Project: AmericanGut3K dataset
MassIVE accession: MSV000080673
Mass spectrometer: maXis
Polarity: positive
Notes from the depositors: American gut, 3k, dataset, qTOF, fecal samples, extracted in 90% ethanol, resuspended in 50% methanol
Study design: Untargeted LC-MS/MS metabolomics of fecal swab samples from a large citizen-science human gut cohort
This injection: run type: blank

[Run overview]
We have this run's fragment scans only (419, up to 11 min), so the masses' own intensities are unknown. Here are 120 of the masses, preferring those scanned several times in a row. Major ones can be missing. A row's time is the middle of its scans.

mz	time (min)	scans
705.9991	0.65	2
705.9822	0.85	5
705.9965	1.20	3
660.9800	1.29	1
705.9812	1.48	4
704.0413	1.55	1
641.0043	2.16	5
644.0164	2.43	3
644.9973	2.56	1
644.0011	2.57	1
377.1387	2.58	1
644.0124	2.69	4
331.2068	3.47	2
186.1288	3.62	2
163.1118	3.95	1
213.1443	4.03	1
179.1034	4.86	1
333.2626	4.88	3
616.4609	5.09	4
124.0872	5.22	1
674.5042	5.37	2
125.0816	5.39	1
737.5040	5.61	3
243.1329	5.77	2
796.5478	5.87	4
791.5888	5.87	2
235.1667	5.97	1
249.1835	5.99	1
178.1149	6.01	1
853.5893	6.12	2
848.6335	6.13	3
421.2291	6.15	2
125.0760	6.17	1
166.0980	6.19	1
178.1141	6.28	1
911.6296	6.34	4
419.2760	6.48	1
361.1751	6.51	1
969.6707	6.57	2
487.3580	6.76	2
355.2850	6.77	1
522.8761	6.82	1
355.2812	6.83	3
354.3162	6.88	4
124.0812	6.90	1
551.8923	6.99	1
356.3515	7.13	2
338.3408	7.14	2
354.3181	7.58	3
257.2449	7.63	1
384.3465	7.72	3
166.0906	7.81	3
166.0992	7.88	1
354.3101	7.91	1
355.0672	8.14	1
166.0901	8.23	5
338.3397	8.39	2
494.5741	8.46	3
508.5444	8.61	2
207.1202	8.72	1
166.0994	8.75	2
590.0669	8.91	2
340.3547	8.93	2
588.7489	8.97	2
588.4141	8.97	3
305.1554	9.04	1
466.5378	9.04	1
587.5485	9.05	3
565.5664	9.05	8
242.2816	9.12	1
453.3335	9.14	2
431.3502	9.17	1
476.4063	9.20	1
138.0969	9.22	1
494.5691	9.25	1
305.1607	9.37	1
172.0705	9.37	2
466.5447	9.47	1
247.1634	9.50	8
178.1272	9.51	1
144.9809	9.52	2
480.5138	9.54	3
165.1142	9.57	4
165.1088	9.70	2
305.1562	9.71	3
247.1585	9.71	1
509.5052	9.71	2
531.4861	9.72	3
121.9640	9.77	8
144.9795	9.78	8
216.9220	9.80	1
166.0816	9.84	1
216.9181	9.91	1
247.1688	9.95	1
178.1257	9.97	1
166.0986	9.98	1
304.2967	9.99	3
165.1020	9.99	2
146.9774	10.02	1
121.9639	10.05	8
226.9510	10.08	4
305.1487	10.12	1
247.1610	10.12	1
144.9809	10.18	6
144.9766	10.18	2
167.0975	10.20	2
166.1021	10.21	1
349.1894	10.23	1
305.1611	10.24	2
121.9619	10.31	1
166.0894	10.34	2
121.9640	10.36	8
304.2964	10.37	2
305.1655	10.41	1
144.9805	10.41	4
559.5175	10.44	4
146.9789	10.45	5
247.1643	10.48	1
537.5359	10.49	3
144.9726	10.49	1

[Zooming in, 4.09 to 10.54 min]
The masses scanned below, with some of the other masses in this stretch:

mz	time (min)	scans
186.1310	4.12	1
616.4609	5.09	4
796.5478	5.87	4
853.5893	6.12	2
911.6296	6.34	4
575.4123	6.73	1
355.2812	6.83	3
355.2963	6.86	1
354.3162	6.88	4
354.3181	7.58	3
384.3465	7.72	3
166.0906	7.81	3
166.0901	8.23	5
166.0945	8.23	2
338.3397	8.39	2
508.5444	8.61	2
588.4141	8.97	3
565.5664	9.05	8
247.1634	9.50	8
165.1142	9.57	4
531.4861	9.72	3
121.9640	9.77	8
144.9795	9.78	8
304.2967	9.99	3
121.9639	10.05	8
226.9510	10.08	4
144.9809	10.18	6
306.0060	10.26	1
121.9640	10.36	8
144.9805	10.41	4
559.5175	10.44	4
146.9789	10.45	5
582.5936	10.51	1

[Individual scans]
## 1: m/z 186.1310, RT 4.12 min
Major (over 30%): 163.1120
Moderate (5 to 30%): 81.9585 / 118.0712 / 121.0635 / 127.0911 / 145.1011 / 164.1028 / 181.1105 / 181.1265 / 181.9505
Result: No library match. No confident formula.

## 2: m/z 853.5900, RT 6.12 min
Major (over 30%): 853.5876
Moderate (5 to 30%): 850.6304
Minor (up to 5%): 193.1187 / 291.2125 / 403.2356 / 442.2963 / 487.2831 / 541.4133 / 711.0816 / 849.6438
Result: Tentative composition C42H86NaO15+. Another ion of the same compound would help confirm this.

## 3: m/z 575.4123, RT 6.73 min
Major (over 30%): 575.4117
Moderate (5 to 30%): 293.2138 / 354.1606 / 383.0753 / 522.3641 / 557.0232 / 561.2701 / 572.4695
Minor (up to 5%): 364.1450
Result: Tentative composition C29H60NaO9+. Another ion of the same compound would help confirm this.

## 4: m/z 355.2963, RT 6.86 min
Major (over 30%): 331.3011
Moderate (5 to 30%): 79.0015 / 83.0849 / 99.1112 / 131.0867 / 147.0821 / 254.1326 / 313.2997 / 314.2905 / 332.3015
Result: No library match. No confident formula. Low-mass fragments fit 83.0849 C6H11+.

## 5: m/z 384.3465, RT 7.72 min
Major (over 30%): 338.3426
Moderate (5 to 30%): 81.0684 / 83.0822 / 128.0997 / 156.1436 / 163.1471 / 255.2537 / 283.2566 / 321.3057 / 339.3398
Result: Ion C23H46NO3+, likely [M+H]+ of C23H45NO3; structure open.
Annotated peaks:
- 163.1471: C12H19+
- 338.3426: C22H44NO+

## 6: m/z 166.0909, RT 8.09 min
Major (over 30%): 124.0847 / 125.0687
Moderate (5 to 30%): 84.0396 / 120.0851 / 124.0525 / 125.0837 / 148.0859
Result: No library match. No confident formula. Precursor loses CH2O2 to 120.0851.

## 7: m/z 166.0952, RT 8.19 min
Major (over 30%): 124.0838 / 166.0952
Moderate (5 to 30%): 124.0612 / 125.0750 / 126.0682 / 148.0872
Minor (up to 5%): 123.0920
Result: Ion C6H13N3NaO+, likely [M+Na]+ of C6H13N3O; structure open. A better scan would help confirm this.
Annotated peaks:
- 124.0838: C4H11N3Na+
- 166.0952: C6H13N3NaO+ precursor

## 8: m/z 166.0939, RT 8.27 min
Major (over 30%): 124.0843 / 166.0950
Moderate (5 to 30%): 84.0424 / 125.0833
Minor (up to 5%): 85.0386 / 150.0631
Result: Tentative composition C6H13N3NaO+. A better scan would help confirm this.
Annotated peaks:
- 84.0424: C2H7NNaO+
- 85.0386: C3H5N2O+
- 124.0843: C4H11N3Na+
- 150.0631: C5H9N3NaO+
- 166.0950: C6H13N3NaO+ precursor

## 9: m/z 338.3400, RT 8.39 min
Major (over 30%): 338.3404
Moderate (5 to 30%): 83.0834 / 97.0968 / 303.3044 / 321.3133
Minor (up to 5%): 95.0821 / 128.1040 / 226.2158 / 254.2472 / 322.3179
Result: Likely the lipid FA 22:1 amide (C22H43NO, [M+H]+).

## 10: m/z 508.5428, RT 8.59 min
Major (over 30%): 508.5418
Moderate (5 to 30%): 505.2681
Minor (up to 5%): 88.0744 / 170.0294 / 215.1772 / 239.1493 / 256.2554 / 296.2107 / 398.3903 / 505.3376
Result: Tentative composition C34H70NO+. A better scan would help confirm this.

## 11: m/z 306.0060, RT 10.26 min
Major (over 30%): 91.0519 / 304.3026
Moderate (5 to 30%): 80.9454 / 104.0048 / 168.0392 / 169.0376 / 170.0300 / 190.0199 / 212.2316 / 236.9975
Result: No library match. No confident formula.

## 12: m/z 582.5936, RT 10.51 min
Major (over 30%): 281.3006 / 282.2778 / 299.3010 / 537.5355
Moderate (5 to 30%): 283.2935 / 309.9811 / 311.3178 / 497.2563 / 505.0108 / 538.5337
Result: Tentatively N-[2-(hexadecanoylamino)ethyl]octadecanamide, CCCCCCCCCCCCCCCCCC(=O)NCCNC(=O)CCCCCCCCCCCCCCC or a related isomer (C36H72N2O2, [M+NH4]+). A better scan would help confirm this.
Annotated peaks:
- 282.2778: C18H36NO+
- 537.5355: C34H69N2O2+

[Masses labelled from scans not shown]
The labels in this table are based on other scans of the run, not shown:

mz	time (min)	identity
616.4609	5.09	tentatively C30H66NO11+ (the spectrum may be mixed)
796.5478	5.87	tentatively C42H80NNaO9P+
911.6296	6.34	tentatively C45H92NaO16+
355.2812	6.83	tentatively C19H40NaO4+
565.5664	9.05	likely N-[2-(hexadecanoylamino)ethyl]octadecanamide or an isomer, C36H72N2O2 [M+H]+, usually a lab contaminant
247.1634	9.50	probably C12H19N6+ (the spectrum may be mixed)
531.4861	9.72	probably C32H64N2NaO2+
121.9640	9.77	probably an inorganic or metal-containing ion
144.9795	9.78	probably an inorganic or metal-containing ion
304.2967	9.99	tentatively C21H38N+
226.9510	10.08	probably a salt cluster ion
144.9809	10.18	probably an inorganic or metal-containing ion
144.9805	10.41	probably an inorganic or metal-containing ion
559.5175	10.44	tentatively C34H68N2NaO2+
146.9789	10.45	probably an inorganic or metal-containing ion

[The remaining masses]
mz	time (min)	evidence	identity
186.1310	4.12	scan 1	unassigned
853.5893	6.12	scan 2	tentatively C42H86NaO15+
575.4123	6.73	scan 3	tentatively C29H60NaO9+
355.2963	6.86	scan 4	unassigned
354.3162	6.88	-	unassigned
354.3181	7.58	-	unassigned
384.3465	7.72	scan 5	probably C23H45NO3 [M+H]+
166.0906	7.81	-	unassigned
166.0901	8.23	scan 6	unassigned
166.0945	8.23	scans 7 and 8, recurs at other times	probably C6H13N3O [M+Na]+ (perhaps background, or a peak's tail)
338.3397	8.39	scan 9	likely FA 22:1 amide, C22H43NO [M+H]+, usually a lab contaminant
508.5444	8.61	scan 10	tentatively C34H70NO+
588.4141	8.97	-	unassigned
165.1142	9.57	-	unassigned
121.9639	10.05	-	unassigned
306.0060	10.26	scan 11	unassigned
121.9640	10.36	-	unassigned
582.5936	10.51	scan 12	tentatively N-[2-(hexadecanoylamino)ethyl]octadecanamide or an isomer, C36H72N2O2 [M+NH4]+, usually a lab contaminant